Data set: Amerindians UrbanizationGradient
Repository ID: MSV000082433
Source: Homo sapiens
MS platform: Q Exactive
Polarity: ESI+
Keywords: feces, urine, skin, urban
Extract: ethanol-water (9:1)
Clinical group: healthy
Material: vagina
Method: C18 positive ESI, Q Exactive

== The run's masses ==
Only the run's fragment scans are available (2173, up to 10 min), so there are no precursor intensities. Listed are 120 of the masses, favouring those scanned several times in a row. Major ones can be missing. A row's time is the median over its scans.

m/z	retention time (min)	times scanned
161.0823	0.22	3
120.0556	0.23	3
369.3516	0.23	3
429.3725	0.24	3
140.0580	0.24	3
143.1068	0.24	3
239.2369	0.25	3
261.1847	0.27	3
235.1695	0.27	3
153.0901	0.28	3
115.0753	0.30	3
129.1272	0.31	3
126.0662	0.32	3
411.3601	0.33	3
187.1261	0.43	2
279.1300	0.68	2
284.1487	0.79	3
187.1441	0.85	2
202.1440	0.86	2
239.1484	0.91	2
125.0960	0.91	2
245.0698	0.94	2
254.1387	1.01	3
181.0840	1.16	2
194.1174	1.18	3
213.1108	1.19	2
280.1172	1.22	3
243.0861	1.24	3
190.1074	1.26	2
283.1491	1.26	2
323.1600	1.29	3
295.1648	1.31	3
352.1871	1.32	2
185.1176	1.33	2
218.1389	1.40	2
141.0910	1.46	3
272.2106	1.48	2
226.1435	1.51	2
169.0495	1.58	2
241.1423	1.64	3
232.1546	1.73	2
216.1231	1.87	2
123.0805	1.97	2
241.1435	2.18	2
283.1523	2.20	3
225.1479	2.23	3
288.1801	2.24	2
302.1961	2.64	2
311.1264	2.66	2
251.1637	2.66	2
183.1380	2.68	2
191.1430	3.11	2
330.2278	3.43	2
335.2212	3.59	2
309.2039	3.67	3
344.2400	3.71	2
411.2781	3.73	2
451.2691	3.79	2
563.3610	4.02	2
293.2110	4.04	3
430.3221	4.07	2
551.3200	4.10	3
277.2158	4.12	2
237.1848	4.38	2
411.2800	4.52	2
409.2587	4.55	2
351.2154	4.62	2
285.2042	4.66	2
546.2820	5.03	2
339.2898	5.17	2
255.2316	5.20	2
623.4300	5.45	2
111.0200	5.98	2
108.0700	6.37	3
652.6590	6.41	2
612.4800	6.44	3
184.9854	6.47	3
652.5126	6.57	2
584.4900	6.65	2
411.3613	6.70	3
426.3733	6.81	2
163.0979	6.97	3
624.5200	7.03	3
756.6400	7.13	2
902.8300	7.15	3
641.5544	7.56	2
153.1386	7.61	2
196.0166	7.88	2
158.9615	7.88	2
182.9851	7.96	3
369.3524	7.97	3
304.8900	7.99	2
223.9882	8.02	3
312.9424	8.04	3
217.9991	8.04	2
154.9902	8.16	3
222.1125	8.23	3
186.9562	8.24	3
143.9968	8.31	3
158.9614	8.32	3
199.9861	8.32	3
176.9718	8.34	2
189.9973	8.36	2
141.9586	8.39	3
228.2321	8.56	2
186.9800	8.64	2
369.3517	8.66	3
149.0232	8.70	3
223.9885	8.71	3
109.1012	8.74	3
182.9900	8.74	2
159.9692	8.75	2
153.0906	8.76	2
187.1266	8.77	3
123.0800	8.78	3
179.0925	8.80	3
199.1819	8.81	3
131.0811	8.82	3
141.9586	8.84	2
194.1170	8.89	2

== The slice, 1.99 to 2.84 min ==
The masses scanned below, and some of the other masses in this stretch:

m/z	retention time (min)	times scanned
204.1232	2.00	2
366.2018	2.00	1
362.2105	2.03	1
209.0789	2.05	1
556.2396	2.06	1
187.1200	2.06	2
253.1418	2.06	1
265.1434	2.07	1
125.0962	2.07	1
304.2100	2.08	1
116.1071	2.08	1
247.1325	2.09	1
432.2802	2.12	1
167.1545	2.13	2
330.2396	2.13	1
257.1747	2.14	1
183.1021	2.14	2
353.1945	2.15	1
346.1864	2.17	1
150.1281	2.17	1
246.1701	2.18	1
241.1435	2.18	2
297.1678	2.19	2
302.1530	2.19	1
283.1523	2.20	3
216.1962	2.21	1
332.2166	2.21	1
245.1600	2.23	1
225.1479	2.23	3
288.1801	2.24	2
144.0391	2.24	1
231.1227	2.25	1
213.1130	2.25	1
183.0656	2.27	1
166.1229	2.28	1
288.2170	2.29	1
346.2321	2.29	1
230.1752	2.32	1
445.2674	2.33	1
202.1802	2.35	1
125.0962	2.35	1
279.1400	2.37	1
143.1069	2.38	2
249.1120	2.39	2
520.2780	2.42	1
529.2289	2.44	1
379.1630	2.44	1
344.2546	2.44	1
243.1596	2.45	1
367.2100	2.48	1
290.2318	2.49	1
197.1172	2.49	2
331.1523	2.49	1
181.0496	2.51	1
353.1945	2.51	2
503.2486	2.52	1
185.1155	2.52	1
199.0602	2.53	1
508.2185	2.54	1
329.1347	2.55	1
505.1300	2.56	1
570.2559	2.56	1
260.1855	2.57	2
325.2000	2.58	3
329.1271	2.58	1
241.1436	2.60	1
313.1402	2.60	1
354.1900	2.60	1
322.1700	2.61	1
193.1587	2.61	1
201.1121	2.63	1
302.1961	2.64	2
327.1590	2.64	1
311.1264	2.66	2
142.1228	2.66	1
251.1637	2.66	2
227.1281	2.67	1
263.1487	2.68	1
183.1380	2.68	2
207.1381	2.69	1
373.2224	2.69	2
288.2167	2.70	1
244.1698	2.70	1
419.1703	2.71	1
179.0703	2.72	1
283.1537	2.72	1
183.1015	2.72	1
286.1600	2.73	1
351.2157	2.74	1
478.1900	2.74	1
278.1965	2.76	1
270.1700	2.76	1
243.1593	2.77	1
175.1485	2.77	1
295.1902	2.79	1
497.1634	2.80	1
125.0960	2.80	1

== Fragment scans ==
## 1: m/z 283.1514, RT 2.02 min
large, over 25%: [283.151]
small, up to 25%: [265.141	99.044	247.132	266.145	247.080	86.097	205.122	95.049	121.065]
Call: Ion C13H24NaO5+, likely [M+Na]+ of C13H24O5; structure open.
Peak formulas, by exact mass:
- 99.044 C5H7O2+
- 265.141 C13H22NaO4+ loss of H2O
- 283.151 C13H24NaO5+ precursor

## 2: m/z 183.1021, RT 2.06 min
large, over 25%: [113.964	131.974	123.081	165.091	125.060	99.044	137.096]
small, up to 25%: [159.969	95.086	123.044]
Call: Composition C10H15O3+; not identified further.
Peak formulas, by exact mass:
- 95.086 C7H11+ loss of C3H4O3
- 99.044 C5H7O2+ loss of C5H8O
- 123.044 C7H7O2+ loss of C3H8O
- 123.081 C8H11O+ loss of C2H4O2
- 125.060 C7H9O2+ loss of C3H6O
- 137.096 C9H13O+ loss of CH2O2
- 165.091 C10H13O2+ loss of H2O

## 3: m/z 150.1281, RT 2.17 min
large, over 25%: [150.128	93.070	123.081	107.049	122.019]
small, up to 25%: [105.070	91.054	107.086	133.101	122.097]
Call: Composition C10H16N+; not identified further.

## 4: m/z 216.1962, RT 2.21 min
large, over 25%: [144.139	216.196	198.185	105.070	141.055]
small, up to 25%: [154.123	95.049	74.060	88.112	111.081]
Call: Composition C12H26NO2+; not identified further.
Peak formulas, by exact mass:
- 74.060 C3H8NO+
- 88.112 C5H14N+
- 95.049 C6H7O+
- 105.070 C8H9+
- 111.081 C7H11O+
- 144.139 C8H18NO+ loss of C4H8O
- 154.123 C9H16NO+
- 198.185 C12H24NO+ loss of H2O
- 216.196 C12H26NO2+ precursor

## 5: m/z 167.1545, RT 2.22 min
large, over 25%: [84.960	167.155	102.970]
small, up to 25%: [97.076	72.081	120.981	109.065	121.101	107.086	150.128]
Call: Composition C10H19N2+; not identified further. This scan alone may not settle the call. Much of the strong signal is not assigned to this ion.

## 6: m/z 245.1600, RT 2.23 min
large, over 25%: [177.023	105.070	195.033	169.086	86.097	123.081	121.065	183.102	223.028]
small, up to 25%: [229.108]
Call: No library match. Formula: undetermined. Low-mass fragments fit 86.097 C5H12N+.

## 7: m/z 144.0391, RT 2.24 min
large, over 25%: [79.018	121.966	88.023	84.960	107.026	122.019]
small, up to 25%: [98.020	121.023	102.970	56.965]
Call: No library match. Formula: undetermined.

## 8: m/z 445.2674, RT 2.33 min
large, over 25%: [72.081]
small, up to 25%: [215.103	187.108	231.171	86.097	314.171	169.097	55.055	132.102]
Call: Ion C20H37N4O7+, likely [M+H]+ of C20H36N4O7; structure open.
Peak formulas, by exact mass:
- 72.081 C4H10N+
- 86.097 C5H12N+
- 169.097 C8H13N2O2+
- 187.108 C8H15N2O3+
- 215.103 C9H15N2O4+
- 231.171 C11H23N2O3+
- 314.171 C14H24N3O5+

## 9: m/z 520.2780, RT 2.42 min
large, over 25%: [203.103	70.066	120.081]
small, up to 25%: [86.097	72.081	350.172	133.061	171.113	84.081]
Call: Ion C25H38N5O7+, likely [M+H]+ of C25H37N5O7; structure open.
Peak formulas, by exact mass:
- 70.066 C4H8N+
- 72.081 C4H10N+
- 86.097 C5H12N+
- 120.081 C8H10N+
- 133.061 C4H9N2O3+
- 171.113 C8H15N2O2+
- 203.103 C8H15N2O4+
- 350.172 C17H24N3O5+
Structure candidates for C25H37N5O7 [M+H]+, most likely first:
- CC(N)C(=O)NC(C(=O)NC(Cc1ccccc1)C(=O)N1CCCC1C(=O)NC(CO)C(=O)O)C(C)C (in silico) 0.14
- something else 0.86

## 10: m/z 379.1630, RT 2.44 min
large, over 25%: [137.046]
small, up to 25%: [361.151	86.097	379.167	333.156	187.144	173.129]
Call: Ion C17H23N4O6+, likely [M+H]+ of C17H22N4O6; structure open.
Peak formulas, by exact mass:
- 86.097 C5H12N+
- 137.046 C5H5N4O+
- 173.129 C8H17N2O2+
- 187.144 C9H19N2O2+
- 333.156 C16H21N4O4+ loss of CH2O2
- 361.151 C17H21N4O5+ loss of H2O

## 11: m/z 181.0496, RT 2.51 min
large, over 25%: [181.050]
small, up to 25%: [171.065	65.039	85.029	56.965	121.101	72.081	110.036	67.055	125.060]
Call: Tentatively Syringic acid, COc1cc(C(=O)O)cc(OC)c1O (C9H10O5, [M+H-H2O]+).
Peak formulas, by exact mass:
- 65.039 C5H5+
- 67.055 C5H7+
- 85.029 C4H5O2+ loss of C5H4O2
- 110.036 C6H6O2+•
- 125.060 C7H9O2+ loss of C2O2
- 181.050 C9H9O4+ precursor
Structure candidates for C9H10O5 [M+H-H2O]+, most likely first:
- Syringic acid, COc1cc(C(=O)O)cc(OC)c1O 0.55
- 3-Hydroxy-4,5-dimethoxybenzoic acid, COc1cc(C(=O)O)cc(O)c1OC 0.05
- something else 0.40

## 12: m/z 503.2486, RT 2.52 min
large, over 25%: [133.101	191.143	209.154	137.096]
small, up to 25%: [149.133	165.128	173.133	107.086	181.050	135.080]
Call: Composition C24H39O11+; not identified further.
Peak formulas, by exact mass:
- 107.086 C8H11+
- 135.080 C9H11O+
- 137.096 C9H13O+
- 149.133 C11H17+
- 165.128 C11H17O+
- 173.133 C13H17+
- 181.050 C9H9O4+
- 191.143 C13H19O+
- 209.154 C13H21O2+

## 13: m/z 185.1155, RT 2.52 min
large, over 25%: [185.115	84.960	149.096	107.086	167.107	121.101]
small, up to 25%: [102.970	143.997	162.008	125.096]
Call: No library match. Formula: undetermined. Low-mass fragments fit 107.086 C8H11+.

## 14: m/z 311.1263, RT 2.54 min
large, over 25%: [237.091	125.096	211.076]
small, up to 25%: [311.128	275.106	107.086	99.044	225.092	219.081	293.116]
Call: Ion C19H19O4+, likely [M+H]+ of C19H18O4; structure open.
Peak formulas, by exact mass:
- 99.044 C5H7O2+
- 107.086 C8H11+
- 211.076 C14H11O2+
- 219.081 C16H11O+ loss of C3H8O3
- 225.092 C15H13O2+ loss of C4H6O2
- 237.091 C16H13O2+ loss of C3H6O2
- 275.106 C19H15O2+ loss of 2 H2O
- 293.116 C19H17O3+ loss of H2O
- 311.128 C19H19O4+ precursor
Structure candidates for C19H18O4 [M+H]+, most likely first:
- O=C1C=CCCc2ccc(O)c(c2)-c2cc(ccc2O)CC1O 0.04
- O=C1Cc2ccc(O)c(c2)-c2cc(ccc2O)CCCC2OC12 0.04
- O=C1CCc2ccc(O)c(c2)-c2cc(ccc2O)CCC2OC12 0.04
- O=C1C=CC(O)Cc2ccc(O)c(c2)-c2cc(ccc2O)CC1 0.03
- something else 0.85

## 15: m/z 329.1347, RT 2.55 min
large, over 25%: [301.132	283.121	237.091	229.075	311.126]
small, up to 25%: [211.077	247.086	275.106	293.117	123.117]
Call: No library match. Formula: undetermined. Precursor loses H2O to 311.126. Low-mass fragments fit 123.117 C9H15+.

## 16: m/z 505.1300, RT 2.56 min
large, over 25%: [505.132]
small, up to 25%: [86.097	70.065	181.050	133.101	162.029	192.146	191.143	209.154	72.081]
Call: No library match. Formula: undetermined. Low-mass fragments fit 86.097 C5H12N+, 72.081 C4H10N+, 70.065 C4H8N+.

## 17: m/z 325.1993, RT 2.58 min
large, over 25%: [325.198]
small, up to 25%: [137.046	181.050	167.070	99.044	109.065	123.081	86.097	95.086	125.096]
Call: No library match. Formula: undetermined. Low-mass fragments fit 95.086 C7H11+, 86.097 C5H12N+.

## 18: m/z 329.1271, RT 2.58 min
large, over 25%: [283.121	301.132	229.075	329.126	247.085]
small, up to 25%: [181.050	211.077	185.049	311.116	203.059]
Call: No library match. Ranked ion formulas (unconfirmed): C13H21N4O4S+ 0.10. Precursor loses H2O to 311.116, CO to 301.132, CH2O2 to 283.121.

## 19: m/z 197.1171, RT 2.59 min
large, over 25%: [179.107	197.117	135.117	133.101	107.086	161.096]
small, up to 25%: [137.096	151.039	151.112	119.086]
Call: Likely Loliolide, CC1(C)CC(O)CC2(C)OC(=O)C=C12 (C11H16O3, [M+H]+).
Peak formulas, by exact mass:
- 107.086 C8H11+ loss of C3H6O3
- 119.086 C9H11+ loss of C2H6O3
- 135.117 C10H15+ loss of CH2O3
- 137.096 C9H13O+ loss of C2H4O2
- 151.112 C10H15O+ loss of CH2O2
- 161.096 C11H13O+ loss of 2 H2O
- 179.107 C11H15O2+ loss of H2O
- 197.117 C11H17O3+ precursor
Structure candidates for C11H16O3 [M+H]+, most likely first:
- Loliolide, CC1(C)CC(O)CC2(C)OC(=O)C=C12 0.82
- something else 0.18

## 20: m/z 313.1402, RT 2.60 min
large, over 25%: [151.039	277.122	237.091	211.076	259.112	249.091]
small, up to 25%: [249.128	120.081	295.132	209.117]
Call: Best ion formula, uncertain: C14H21N2O6+. The call may need more than this one scan.

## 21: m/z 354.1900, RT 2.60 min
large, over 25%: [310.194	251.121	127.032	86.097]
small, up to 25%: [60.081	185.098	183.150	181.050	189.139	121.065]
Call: Best ion formula, uncertain: C18H28NO6+. This scan alone may not settle the call.

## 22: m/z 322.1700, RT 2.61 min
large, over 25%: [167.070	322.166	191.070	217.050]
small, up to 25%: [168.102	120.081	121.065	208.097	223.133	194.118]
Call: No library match. Formula: undetermined. Low-mass fragments fit 120.081 C8H10N+.

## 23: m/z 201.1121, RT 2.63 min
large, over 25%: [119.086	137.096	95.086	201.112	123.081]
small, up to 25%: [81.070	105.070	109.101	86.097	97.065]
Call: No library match. Formula: undetermined. Precursor loses CH2O2 + H2O to 137.096. Low-mass fragments fit 109.101 C8H13+, 95.086 C7H11+, 81.070 C6H9+.

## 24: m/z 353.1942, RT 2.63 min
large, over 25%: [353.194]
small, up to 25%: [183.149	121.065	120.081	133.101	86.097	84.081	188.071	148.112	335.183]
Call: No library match. Formula: undetermined. Precursor loses H2O to 335.183. Low-mass fragments fit 148.112 C10H14N+, 120.081 C8H10N+, 86.097 C5H12N+, 84.081 C5H10N+.

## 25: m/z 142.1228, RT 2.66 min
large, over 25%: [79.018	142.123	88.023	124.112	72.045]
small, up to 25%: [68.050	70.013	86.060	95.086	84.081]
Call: Ion C8H16NO+, likely [M+H]+ of C8H15NO; structure open.

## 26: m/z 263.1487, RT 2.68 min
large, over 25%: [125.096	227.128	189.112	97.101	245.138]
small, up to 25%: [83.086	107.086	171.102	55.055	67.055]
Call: Probably MG 9:1;O2, C12H22O6, as [M+H]+.
Peak formulas, by exact mass:
- 55.055 C4H7+
- 67.055 C5H7+
- 83.086 C6H11+
- 97.101 C7H13+
- 107.086 C8H11+
- 171.102 C9H15O3+ loss of C3H8O3
- 189.112 C9H17O4+ loss of C3H6O2
- 227.128 C12H19O4+ loss of 2 H2O
- 245.138 C12H21O5+ loss of H2O

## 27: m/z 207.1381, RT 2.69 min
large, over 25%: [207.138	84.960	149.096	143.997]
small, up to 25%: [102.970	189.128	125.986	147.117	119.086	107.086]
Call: Composition C13H19O2+; not identified further.

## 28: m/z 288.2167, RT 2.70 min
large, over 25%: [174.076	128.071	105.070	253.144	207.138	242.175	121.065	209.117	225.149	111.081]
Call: Best ion formula, uncertain: C15H30NO4+. This scan alone may not settle the call.
Peak formulas, by exact mass:
- 105.070 C8H9+
- 111.081 C7H11O+
- 121.065 C8H9O+
- 174.076 C7H12NO4+
- 207.138 C13H19O2+
- 225.149 C13H21O3+
- 242.175 C13H24NO3+ loss of C2H6O

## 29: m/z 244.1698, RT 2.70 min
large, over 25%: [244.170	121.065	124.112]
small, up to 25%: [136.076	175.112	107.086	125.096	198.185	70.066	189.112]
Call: Composition C16H22NO+; not identified further.
Peak formulas, by exact mass:
- 70.066 C4H8N+
- 107.086 C8H11+
- 121.065 C8H9O+
- 124.112 C8H14N+
- 136.076 C8H10NO+
- 175.112 C12H15O+ loss of C4H7N
- 244.170 C16H22NO+ precursor

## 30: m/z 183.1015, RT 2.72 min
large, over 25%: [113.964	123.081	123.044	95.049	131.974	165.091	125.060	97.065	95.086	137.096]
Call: Ion C10H15O3+, likely [M+H]+ of C10H14O3; structure open.
Peak formulas, by exact mass:
- 95.049 C6H7O+ loss of C4H8O2
- 95.086 C7H11+ loss of C3H4O3
- 97.065 C6H9O+ loss of C4H6O2
- 123.044 C7H7O2+ loss of C3H8O
- 123.081 C8H11O+ loss of C2H4O2
- 125.060 C7H9O2+ loss of C3H6O
- 137.096 C9H13O+ loss of CH2O2
- 165.091 C10H13O2+ loss of H2O

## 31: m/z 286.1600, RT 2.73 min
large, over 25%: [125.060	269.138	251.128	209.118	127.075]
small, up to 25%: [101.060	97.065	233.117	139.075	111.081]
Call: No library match. Formula: undetermined.

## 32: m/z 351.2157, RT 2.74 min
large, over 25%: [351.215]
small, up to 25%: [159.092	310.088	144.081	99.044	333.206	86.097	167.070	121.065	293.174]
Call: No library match. Formula: undetermined. Precursor loses H2O to 333.206. Low-mass fragments fit 159.092 C10H11N2+, 144.081 C10H10N+, 86.097 C5H12N+.

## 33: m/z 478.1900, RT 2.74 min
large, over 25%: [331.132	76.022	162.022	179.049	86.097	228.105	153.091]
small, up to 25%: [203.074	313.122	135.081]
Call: Best ion formula, uncertain: C20H32NO12+. This scan alone may not settle the call.

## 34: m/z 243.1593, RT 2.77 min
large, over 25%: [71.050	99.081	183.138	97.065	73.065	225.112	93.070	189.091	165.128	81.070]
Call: Ion C13H23O4+, likely [M+H]+ of C13H22O4; structure open.
Peak formulas, by exact mass:
- 71.050 C4H7O+
- 73.065 C4H9O+
- 81.070 C6H9+
- 93.070 C7H9+
- 97.065 C6H9O+
- 99.081 C6H11O+
- 165.128 C11H17O+ loss of C2H6O3
- 183.138 C11H19O2+ loss of C2H4O2

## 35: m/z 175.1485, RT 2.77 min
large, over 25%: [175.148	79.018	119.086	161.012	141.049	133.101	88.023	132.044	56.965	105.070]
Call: Composition C13H19+; not identified further.

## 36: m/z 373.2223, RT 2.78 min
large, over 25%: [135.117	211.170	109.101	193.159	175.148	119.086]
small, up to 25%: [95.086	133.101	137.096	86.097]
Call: C19H32O7, [M+H]+, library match (level 2). SMILES C1(O)C(O)C(CO)OC(OC(C)CCC2=C(C)CC(=O)CC2(C)C)C1O Could also be 3,5,5-Trimethyl-4-[3-(beta-D-glucopyranosyloxy)butyl]-2-cyclohexene-1-one (CC1=CC(=O)CC(C)(C)C1CCC(C)OC1OC(CO)C(O)C(O)C1O).
Peak formulas, by exact mass:
- 95.086 C7H11+
- 109.101 C8H13+
- 119.086 C9H11+
- 135.117 C10H15+
- 137.096 C9H13O+
- 175.148 C13H19+
- 193.159 C13H21O+
- 211.170 C13H23O2+

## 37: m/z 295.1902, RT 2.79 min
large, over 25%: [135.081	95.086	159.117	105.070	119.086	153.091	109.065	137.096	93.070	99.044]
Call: Ion C17H27O4+, likely [M+H]+ of C17H26O4; structure open.
Peak formulas, by exact mass:
- 93.070 C7H9+
- 95.086 C7H11+
- 99.044 C5H7O2+
- 105.070 C8H9+
- 109.065 C7H9O+
- 119.086 C9H11+
- 135.081 C9H11O+
- 137.096 C9H13O+
- 153.091 C9H13O2+
- 159.117 C12H15+

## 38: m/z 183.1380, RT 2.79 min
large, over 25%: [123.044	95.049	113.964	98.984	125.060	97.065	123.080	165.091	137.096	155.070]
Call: Ion C11H19O2+, likely [M+H]+ of C11H18O2; structure open.
Peak formulas, by exact mass:
- 95.049 C6H7O+ loss of C5H12O
- 97.065 C6H9O+ loss of C5H10O
- 123.080 C8H11O+ loss of C3H8O
- 125.060 C7H9O2+ loss of C4H10
- 137.096 C9H13O+ loss of C2H6O

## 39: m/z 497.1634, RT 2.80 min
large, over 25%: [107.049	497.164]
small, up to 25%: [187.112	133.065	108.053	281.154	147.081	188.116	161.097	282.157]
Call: Ion C21H30NaO12+, likely [M+Na]+ of C21H30O12; structure open. This scan alone may not settle the call.
Peak formulas, by exact mass:
- 107.049 C7H7O+
- 133.065 C9H9O+
- 147.081 C10H11O+
- 161.097 C11H13O+
- 187.112 C13H15O+
- 281.154 C19H21O2+
- 497.164 C21H30NaO12+ precursor

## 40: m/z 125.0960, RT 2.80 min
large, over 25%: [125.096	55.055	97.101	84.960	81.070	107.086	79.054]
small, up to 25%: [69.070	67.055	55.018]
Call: Ion C8H13O+, likely [M+H]+ of C8H12O; structure open.
Peak formulas, by exact mass:
- 55.018 C3H3O+ loss of C5H10
- 55.055 C4H7+ loss of C4H6O
- 67.055 C5H7+ loss of C3H6O
- 69.070 C5H9+ loss of C3H4O
- 79.054 C6H7+ loss of C2H6O
- 81.070 C6H9+ loss of C2H4O
- 97.101 C7H13+ loss of CO
- 107.086 C8H11+ loss of H2O

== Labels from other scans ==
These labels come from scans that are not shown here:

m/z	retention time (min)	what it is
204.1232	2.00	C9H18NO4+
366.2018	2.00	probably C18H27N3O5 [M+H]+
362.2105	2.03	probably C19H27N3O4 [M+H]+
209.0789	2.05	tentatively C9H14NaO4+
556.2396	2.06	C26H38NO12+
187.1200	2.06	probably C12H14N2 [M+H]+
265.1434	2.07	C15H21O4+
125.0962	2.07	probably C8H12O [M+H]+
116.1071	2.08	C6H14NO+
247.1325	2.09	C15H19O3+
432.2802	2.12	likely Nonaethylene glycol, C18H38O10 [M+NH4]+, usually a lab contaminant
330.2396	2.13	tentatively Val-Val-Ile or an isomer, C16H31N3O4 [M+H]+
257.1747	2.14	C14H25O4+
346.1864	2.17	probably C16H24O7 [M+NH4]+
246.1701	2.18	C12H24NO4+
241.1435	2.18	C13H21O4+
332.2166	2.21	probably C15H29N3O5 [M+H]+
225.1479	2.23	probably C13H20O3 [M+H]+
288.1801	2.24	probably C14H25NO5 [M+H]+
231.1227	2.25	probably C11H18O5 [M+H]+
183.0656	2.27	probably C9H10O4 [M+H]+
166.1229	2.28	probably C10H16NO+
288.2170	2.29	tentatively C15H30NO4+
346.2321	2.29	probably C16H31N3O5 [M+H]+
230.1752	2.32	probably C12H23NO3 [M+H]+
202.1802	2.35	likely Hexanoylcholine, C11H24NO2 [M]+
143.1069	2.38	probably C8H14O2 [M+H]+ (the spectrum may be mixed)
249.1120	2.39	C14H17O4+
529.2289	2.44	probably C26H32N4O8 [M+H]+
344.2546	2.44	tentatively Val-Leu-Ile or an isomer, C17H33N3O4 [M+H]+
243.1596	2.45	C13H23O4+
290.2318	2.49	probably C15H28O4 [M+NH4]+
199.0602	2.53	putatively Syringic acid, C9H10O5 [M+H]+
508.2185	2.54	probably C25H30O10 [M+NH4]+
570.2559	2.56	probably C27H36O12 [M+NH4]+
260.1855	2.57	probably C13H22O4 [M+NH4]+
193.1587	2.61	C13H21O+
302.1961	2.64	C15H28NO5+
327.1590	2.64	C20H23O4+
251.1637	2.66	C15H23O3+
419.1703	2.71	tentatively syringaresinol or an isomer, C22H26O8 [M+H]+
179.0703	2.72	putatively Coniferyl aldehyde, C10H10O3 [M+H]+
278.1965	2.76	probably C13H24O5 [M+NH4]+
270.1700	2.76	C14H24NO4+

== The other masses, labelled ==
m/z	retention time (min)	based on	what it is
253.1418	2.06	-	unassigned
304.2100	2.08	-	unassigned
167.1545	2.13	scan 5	probably C10H19N2+ (the spectrum may be mixed)
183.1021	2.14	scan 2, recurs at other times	C10H15O3+ (perhaps background, or a peak's tail)
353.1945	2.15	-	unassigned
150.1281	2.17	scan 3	probably C10H16N+
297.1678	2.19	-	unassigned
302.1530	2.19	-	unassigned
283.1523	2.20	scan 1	probably C13H24O5 [M+Na]+
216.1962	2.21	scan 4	C12H26NO2+
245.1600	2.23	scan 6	unassigned
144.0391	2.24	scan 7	unassigned
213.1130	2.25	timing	probably [M+H-H2O]+ of the molecule that gives 231.1227 (C11H18O5)
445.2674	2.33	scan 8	probably C20H36N4O7 [M+H]+
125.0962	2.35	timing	probably [M+H-H2O]+ of the molecule that gives 143.1069 (C8H14O2)
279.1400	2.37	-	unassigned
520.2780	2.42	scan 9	probably C25H37N5O7 [M+H]+
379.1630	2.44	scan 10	probably C17H22N4O6 [M+H]+
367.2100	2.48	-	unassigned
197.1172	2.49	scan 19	likely Loliolide, C11H16O3 [M+H]+
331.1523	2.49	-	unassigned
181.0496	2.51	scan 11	tentatively Syringic acid, C9H10O5 [M+H-H2O]+
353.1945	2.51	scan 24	unassigned
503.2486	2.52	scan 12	C24H39O11+
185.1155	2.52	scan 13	unassigned
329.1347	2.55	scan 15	unassigned
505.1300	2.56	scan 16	unassigned
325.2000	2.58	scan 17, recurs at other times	unassigned (perhaps background, or a peak's tail)
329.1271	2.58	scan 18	unassigned
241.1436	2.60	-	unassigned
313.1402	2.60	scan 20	tentatively C14H21N2O6+
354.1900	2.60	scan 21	tentatively C18H28NO6+
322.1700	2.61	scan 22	unassigned
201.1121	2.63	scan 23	unassigned
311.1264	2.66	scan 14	probably C19H18O4 [M+H]+
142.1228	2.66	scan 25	probably C8H15NO [M+H]+
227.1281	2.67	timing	probably [M+H-2H2O]+ of the molecule that gives 263.1487 (likely MG 9:1;O2)
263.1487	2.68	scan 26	likely MG 9:1;O2, C12H22O6 [M+H]+
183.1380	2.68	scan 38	probably C11H18O2 [M+H]+
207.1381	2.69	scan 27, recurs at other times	probably C13H19O2+ (perhaps background, or a peak's tail)
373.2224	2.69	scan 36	putatively CC1=C(CCC(C)OC2OC(CO)C(O)C(O)C2O)C(C)(C)CC(=O)C1 or an isomer, C19H32O7 [M+H]+
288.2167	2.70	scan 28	tentatively C15H30NO4+
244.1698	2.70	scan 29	C16H22NO+
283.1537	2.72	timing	probably [M+Na]+ of the molecule that gives 278.1965 (C13H24O5)
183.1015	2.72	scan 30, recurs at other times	probably C10H14O3 [M+H]+ (perhaps background, or a peak's tail)
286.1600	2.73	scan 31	unassigned
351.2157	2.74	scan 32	unassigned
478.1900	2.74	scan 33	tentatively C20H32NO12+
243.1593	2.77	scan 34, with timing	probably [M+H-H2O]+ of the molecule that gives 278.1965 (C13H24O5)
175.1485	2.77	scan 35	probably C13H19+
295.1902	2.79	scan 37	probably C17H26O4 [M+H]+
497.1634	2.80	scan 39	probably C21H30O12 [M+Na]+
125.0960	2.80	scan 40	probably C8H12O [M+H]+

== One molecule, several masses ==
- At 2.25 min, 2 masses probably come from one molecule, C11H18O5: 231.1227 [M+H]+ and 213.1130 [M+H-H2O]+.
- At 2.38 min, 2 masses probably come from one molecule, C8H14O2: 143.1069 [M+H]+ and 125.0962 [M+H-H2O]+.
- At 2.68 min, 2 masses probably come from one molecule, likely MG 9:1;O2 (C12H22O6): 263.1487 [M+H]+ and 227.1281 [M+H-2H2O]+.
- At 2.76 min, 3 masses probably come from one molecule, C13H24O5: 278.1965 [M+NH4]+, 283.1537 [M+Na]+ and 243.1593 [M+H-H2O]+.